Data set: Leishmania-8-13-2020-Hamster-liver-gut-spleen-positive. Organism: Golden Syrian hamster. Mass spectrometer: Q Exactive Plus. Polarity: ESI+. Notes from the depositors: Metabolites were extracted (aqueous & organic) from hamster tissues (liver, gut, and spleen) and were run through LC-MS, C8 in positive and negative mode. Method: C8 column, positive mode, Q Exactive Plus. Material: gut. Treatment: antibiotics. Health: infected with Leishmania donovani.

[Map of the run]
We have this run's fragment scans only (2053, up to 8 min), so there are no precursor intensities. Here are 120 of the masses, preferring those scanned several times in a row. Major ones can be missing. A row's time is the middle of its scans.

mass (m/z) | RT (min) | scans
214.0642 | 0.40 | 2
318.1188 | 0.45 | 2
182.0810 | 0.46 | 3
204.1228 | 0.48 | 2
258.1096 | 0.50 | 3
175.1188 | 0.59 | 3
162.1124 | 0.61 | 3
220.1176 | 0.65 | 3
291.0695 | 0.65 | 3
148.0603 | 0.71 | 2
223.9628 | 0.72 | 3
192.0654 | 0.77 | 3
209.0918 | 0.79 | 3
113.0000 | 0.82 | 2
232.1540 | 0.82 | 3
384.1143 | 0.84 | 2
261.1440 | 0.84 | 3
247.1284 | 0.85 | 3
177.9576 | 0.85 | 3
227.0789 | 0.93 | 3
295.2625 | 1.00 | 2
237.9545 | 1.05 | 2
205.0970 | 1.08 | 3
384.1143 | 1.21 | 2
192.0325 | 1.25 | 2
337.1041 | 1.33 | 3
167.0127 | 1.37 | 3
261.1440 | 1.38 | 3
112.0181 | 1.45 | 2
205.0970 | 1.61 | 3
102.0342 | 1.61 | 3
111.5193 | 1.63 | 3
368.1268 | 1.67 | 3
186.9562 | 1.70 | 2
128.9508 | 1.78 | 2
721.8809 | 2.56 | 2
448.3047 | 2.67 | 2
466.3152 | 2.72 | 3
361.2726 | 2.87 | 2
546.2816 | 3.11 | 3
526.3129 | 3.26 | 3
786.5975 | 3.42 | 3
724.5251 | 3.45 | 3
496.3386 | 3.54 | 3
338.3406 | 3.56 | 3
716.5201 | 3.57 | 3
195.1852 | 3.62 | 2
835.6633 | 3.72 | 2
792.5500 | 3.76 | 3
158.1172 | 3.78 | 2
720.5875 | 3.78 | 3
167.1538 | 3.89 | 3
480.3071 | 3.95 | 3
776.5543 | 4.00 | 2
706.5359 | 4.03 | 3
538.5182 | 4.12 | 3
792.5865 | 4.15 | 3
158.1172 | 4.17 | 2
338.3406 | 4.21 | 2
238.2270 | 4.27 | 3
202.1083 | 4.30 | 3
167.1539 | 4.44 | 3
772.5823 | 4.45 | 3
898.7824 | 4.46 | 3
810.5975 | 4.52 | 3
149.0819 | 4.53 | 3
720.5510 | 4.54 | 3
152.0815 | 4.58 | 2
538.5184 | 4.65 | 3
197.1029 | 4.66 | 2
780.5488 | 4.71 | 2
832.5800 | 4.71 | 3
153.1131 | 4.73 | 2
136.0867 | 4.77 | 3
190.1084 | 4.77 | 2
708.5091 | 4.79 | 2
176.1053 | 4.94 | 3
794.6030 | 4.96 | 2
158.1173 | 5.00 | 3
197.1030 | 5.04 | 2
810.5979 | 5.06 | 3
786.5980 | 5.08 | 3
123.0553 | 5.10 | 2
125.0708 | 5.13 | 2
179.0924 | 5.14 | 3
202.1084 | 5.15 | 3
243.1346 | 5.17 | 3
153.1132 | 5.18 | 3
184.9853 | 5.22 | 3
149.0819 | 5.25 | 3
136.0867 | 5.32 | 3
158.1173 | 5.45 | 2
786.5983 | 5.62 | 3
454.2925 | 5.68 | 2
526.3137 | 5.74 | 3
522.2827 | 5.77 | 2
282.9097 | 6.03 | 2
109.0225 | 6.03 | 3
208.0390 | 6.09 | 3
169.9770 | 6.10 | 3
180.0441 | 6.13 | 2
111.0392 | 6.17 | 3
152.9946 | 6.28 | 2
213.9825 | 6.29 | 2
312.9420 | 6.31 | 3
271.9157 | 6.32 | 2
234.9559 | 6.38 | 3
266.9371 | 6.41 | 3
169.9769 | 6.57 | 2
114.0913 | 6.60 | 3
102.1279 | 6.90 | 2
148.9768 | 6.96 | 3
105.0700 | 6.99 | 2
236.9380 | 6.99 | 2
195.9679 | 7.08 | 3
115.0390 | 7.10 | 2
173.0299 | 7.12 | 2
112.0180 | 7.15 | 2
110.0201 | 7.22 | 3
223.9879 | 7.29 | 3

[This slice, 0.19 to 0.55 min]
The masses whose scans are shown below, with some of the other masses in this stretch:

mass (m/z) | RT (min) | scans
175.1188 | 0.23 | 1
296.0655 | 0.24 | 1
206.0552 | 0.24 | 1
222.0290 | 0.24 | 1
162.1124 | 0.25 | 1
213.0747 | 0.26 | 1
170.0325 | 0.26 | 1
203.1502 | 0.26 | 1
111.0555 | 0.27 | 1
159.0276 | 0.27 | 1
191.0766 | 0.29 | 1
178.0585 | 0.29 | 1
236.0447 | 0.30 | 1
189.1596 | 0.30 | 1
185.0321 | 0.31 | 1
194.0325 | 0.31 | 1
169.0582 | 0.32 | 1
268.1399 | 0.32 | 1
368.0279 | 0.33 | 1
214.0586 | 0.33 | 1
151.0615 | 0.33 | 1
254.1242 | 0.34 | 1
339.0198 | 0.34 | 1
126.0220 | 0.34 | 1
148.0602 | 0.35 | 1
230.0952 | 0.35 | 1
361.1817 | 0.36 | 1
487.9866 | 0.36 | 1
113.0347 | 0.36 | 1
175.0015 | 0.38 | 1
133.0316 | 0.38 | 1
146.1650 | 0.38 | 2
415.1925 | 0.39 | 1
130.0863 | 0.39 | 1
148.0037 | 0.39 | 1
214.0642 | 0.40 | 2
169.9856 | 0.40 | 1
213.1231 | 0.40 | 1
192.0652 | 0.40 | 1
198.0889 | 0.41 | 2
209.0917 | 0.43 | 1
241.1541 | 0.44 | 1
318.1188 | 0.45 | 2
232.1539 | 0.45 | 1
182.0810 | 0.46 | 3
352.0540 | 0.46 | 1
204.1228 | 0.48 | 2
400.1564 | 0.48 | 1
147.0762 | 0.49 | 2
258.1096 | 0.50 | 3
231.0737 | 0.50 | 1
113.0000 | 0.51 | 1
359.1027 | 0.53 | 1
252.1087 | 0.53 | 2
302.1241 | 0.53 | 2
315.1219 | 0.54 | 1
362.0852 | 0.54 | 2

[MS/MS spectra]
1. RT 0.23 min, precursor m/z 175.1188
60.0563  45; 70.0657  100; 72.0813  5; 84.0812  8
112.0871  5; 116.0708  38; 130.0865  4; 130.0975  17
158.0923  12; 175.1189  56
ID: Putatively Arginine (C6H14N4O2, [M+H]+): N=C(N)NCCCC(N)C(=O)O.
Peak formulas, by exact mass:
  175.1189 C6H15N4O2+ precursor
  158.0923 C6H12N3O2+
  130.0975 C5H12N3O+
  116.0708 C5H10NO2+ from *CCCC(N)C(=O)O
  112.0871 C5H10N3+
  72.0813 C4H10N+
  70.0657 C4H8N+

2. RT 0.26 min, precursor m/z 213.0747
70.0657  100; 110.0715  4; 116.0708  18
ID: Comes out with scan 1, and together they fit one molecule, C6H14N4O2, as [M+H]+ there and [M+K]+ here. Tentatively Arginine, NC(N)=NCCCC(N)C(=O)O (C6H14N4O2, [M+K]+). This ion alone may not settle the call. (p = 0.63).
Peak formulas, by exact mass:
  116.0708 C5H10NO2+
  70.0657 C4H8N+

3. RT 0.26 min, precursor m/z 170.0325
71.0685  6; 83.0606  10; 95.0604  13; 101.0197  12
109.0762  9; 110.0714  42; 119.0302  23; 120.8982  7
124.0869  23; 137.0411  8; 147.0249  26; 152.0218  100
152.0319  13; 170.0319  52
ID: Losses from the precursor: H2O to 152.0218. No formula scored well. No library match.

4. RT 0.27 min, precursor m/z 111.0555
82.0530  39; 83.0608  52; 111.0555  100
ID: [M+H]+ of C5H6N2O, probably Imidazole-4-acetaldehyde, O=CCc1c[nH]cn1. (p = 0.82).
Candidates for C5H6N2O [M+H]+, with the chance of each:
  Imidazole-4-acetaldehyde, O=CCc1c[nH]cn1: 0.82
  something else: 0.18
Peak formulas, by exact mass:
  111.0555 C5H7N2O+ precursor
  83.0608 C4H7N2+

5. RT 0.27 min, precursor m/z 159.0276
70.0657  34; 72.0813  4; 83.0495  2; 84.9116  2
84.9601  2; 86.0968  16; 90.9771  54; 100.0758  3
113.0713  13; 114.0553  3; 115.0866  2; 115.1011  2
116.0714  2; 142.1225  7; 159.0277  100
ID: No formula scored well. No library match.

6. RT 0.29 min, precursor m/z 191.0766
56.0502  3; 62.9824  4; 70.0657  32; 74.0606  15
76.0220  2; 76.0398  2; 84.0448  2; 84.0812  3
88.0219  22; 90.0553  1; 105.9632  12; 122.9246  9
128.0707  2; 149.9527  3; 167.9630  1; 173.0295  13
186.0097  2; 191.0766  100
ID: By mass alone: 76.0398 C2H6NO2+. No formula scored well. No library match.

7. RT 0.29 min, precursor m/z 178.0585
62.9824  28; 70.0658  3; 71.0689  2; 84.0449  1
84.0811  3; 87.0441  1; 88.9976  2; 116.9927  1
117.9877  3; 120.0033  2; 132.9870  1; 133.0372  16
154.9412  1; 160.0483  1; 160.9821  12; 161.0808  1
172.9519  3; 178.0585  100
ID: Ion formula C6H9N3NaO2+; adduct and structure open.

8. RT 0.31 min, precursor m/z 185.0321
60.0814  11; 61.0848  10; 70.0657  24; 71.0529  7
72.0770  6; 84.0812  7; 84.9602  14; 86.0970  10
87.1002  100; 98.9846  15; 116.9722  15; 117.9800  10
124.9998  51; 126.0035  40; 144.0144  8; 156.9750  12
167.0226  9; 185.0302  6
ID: Best ion formula, uncertain: C5H10KN2O3+. This ion alone may not settle the call.

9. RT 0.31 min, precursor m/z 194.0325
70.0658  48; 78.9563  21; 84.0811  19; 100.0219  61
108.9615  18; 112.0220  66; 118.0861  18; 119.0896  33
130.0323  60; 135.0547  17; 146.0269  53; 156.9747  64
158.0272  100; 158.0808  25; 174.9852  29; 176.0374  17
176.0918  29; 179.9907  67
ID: No formula scored well. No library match.

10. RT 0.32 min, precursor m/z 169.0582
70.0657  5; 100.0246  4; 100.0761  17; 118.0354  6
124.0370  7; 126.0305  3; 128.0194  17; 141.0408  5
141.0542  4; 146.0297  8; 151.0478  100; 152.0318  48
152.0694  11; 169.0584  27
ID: [M+Na]+ of C5H10N2O3, probably Glutamine, NC(=O)CCC(N)C(=O)O. (p = 0.87).
Candidates for C5H10N2O3 [M+Na]+, with the chance of each:
  Glutamine, NC(=O)CCC(N)C(=O)O: 0.87
  something else: 0.13
Peak formulas, by exact mass:
  169.0584 C5H10N2NaO3+ precursor
  152.0318 C5H7NNaO3+
  151.0478 C5H8N2NaO2+
  124.0370 C4H7NNaO2+
  100.0761 C5H10NO+
  70.0657 C4H8N+

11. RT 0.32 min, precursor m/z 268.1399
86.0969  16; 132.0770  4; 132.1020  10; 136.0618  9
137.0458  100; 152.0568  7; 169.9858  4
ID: Likely formula C11H17N5O3 ([M+H]+, ion C11H18N5O3+). (p = 0.90).
Peak formulas, by exact mass:
  152.0568 C5H6N5O+
  137.0458 C5H5N4O+
  136.0618 C5H6N5+
  132.1020 C6H14NO2+
  86.0969 C5H12N+

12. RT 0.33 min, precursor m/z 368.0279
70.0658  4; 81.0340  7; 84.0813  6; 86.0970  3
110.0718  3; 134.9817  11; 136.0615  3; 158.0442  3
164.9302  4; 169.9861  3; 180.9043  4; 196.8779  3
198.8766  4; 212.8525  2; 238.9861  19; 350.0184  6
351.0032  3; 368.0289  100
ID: Losses from the precursor: NH3 to 351.0032, H2O to 350.0184, C5H7NO3 to 238.9861. By mass alone: 86.0970 C5H12N+, 84.0813 C5H10N+, 81.0340 C5H5O+, 70.0658 C4H8N+. No formula scored well. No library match.

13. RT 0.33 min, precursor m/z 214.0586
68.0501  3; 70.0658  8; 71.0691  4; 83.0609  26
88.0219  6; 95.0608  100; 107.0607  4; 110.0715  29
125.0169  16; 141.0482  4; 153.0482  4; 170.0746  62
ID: By mass alone: 95.0608 C5H7N2+, 83.0609 C4H7N2+. No formula scored well. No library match.

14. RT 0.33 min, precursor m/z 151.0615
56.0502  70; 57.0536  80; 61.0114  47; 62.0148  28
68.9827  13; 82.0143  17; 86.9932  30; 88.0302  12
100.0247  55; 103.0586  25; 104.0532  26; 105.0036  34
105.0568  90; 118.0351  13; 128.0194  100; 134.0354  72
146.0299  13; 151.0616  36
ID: Ion formula C5H12NO2S+; adduct and structure open. The selected precursor is its M+1 isotope peak.

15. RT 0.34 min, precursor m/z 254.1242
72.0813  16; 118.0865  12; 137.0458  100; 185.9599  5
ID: Best ion formula, uncertain: C10H16N5O3+. (p = 0.71).
Peak formulas, by exact mass:
  137.0458 C5H5N4O+
  118.0865 C5H12NO2+
  72.0813 C4H10N+

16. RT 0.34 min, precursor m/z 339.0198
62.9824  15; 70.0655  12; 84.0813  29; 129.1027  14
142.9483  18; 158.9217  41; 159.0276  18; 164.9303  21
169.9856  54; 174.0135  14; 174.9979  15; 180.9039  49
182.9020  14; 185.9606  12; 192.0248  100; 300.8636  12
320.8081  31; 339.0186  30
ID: Likely inorganic or metal-containing ion. (p = 0.80)

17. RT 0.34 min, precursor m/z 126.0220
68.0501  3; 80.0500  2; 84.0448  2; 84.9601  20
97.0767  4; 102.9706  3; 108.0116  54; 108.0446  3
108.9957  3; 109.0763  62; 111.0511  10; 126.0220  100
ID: C2H7NO3S, seen as [M+H]+; assigned to Taurine, NCCS(=O)(=O)O.

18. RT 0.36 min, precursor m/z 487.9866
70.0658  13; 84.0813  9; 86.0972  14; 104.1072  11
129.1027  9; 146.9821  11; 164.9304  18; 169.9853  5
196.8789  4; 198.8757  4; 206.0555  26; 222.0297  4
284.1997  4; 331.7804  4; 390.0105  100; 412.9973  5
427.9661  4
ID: Losses from the precursor: H3PO4 to 390.0105. By mass alone: 129.1027 C6H13N2O+, 104.1072 C5H14NO+, 86.0972 C5H12N+, 84.0813 C5H10N+, 70.0658 C4H8N+. No formula scored well. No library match.

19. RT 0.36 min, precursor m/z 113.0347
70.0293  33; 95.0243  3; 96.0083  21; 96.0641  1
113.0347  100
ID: [M+H]+ of C4H4N2O2, probably Uracil, O=c1cc[nH]c(=O)[nH]1. (p = 0.81).
Candidates for C4H4N2O2 [M+H]+, with the chance of each:
  Uracil, O=c1cc[nH]c(=O)[nH]1: 0.81
  something else: 0.19
Peak formulas, by exact mass:
  113.0347 C4H5N2O2+ precursor
  96.0083 C4H2NO2+
  95.0243 C4H3N2O+
  70.0293 C3H4NO+

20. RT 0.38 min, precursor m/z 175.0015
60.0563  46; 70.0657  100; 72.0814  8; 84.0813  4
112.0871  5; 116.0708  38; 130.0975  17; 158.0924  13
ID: No formula scored well. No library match.

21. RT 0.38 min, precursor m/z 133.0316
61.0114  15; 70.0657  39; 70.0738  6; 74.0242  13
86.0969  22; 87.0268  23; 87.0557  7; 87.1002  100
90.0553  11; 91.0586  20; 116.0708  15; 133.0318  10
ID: Losses from the precursor: CH2O2 to 87.0268. By mass alone: 87.0557 C3H7N2O+. No formula scored well. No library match.

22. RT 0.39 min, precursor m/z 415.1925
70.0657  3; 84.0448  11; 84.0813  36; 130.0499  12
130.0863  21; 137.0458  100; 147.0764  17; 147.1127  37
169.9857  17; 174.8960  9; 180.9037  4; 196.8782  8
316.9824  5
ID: By mass alone: 147.1127 C6H15N2O2+, 147.0764 C5H11N2O3+, 130.0499 C5H8NO3+, 84.0813 C5H10N+, 84.0448 C4H6NO+. Tentative formulas, best first: C16H27N6O7+, score 0.08. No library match.

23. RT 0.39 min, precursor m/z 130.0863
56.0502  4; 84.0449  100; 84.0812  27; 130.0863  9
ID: Tentatively Pipecolic acid, O=C(O)C1CCCCN1 (C6H11NO2, [M+H]+). (p = 0.69).
Candidates for C6H11NO2 [M+H]+, with the chance of each:
  Pipecolic acid, O=C(O)C1CCCCN1: 0.69
  something else: 0.31
Peak formulas, by exact mass:
  130.0863 C6H12NO2+ precursor
  84.0812 C5H10N+
  84.0449 C4H6NO+

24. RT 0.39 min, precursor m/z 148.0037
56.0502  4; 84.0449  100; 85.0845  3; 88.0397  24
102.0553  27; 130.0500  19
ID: Comes out with scan 17, and the two masses fit one molecule, C2H7NO3S, as [M+H]+ there and [M+Na]+ here. So this ion is probably C2H7NNaO3S+.

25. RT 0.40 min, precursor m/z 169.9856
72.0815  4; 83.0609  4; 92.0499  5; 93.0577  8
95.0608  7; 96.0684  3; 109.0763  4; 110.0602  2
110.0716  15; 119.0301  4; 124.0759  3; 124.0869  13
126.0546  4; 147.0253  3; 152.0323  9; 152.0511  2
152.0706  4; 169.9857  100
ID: Elutes with scan 17, and the two masses fit one molecule, C2H7NO3S, as [M+H]+ there and [M+2Na-H]+ here. Going by this scan only: No formula scored well. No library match.

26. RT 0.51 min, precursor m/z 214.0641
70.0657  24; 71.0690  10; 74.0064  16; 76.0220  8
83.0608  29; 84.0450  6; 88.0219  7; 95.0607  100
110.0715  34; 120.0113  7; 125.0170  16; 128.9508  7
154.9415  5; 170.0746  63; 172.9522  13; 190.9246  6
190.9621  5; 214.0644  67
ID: Likely formula C8H11N3O2S ([M+H]+, ion C8H12N3O2S+). A better scan would help confirm this. (p = 0.90).
Candidates for C8H11N3O2S [M+H]+, with the chance of each:
  O=C(O)C1CSC(Cc2cnc[nH]2)N1 (in silico): 0.15
  O=C(O)C1(Cc2cnc[nH]2)NCCS1: 0.03
  something else: 0.82
Peak formulas, by exact mass:
  214.0644 C8H12N3O2S+ precursor
  170.0746 C7H12N3S+
  125.0170 C5H5N2S+
  120.0113 C3H6NO2S+
  110.0715 C5H8N3+
  95.0607 C5H7N2+
  88.0219 C3H6NS+
  84.0450 C4H6NO+
  83.0608 C4H7N2+
  76.0220 C2H6NS+
  74.0064 C2H4NS+
  70.0657 C4H8N+

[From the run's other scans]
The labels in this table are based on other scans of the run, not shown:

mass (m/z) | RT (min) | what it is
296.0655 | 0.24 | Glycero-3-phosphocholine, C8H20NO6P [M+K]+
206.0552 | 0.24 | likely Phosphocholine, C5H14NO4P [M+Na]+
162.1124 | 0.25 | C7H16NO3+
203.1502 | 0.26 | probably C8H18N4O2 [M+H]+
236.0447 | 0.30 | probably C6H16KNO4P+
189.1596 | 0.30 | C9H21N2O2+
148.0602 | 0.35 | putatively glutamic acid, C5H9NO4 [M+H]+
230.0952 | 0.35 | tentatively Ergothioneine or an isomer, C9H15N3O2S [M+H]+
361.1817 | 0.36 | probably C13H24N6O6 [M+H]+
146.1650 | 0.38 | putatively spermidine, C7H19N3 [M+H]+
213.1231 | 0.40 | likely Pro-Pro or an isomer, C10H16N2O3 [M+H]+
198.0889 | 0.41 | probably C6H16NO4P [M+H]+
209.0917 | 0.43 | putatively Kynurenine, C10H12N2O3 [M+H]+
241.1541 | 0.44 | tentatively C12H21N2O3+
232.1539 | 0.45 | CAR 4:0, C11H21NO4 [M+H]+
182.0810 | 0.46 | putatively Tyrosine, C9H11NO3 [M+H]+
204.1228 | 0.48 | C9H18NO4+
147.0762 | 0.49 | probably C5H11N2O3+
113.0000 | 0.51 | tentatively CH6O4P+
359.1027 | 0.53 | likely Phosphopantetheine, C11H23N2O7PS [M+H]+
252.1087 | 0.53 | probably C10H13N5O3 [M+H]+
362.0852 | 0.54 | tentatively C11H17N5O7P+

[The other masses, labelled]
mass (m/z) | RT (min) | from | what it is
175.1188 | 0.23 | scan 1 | putatively Arginine, C6H14N4O2 [M+H]+
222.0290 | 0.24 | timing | probably [M+K]+ of the molecule that gives 206.0552 (likely Phosphocholine)
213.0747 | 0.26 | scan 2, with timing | probably [M+K]+ of the molecule that gives 175.1188 (putatively Arginine)
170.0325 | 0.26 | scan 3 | not assigned
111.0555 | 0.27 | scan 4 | likely Imidazole-4-acetaldehyde, C5H6N2O [M+H]+
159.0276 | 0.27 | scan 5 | not assigned
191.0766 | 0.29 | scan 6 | not assigned
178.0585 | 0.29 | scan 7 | probably C6H9N3NaO2+
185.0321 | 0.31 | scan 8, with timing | probably [M+K]+ of the molecule that gives 169.0582 (likely Glutamine)
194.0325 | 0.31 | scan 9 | not assigned
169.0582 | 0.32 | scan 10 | likely Glutamine, C5H10N2O3 [M+Na]+
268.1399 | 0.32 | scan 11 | probably C11H17N5O3 [M+H]+
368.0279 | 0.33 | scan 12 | not assigned
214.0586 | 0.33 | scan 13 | not assigned
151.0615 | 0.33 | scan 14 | perhaps an isotope peak of C5H12NO2S+
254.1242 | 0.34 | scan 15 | tentatively C10H16N5O3+
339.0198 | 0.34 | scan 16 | probably an inorganic or metal-containing ion
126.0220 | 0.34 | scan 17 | likely Taurine, C2H7NO3S [M+H]+
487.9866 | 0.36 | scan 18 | not assigned
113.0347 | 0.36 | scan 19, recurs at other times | likely Uracil, C4H4N2O2 [M+H]+ (perhaps background, or a peak's tail)
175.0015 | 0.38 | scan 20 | not assigned
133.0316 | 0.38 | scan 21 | not assigned
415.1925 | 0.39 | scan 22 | not assigned
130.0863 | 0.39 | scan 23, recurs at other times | tentatively Pipecolic acid, C6H11NO2 [M+H]+ (perhaps background, or a peak's tail)
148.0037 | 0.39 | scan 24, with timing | probably [M+Na]+ of the molecule that gives 126.0220 (likely Taurine)
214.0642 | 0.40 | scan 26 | probably C8H11N3O2S [M+H]+
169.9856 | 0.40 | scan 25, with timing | probably [M+2Na-H]+ of the molecule that gives 126.0220 (likely Taurine)
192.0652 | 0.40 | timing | probably [M+H-NH3]+ of the molecule that gives 209.0917 (putatively Kynurenine)
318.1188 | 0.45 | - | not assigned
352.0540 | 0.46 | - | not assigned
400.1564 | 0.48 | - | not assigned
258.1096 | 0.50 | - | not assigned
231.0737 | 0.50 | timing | probably [M+Na]+ of the molecule that gives 209.0917 (putatively Kynurenine)
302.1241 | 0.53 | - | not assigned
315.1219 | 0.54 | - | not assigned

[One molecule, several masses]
- At 0.23 min, 2 masses probably come from one molecule, putatively Arginine (C6H14N4O2): 175.1188 [M+H]+ and 213.0747 [M+K]+.
- At 0.24 min, 2 masses probably come from one molecule, likely Phosphocholine (C5H14NO4P): 206.0552 [M+Na]+ and 222.0290 [M+K]+.
- At 0.32 min, 2 masses probably come from one molecule, likely Glutamine (C5H10N2O3): 169.0582 [M+Na]+ and 185.0321 [M+K]+.
- At 0.34 min, 3 masses probably come from one molecule, likely Taurine (C2H7NO3S): 126.0220 [M+H]+, 148.0037 [M+Na]+ and 169.9856 [M+2Na-H]+.
- At 0.43 min, 3 masses probably come from one molecule, putatively Kynurenine (C10H12N2O3): 209.0917 [M+H]+, 231.0737 [M+Na]+ and 192.0652 [M+H-NH3]+.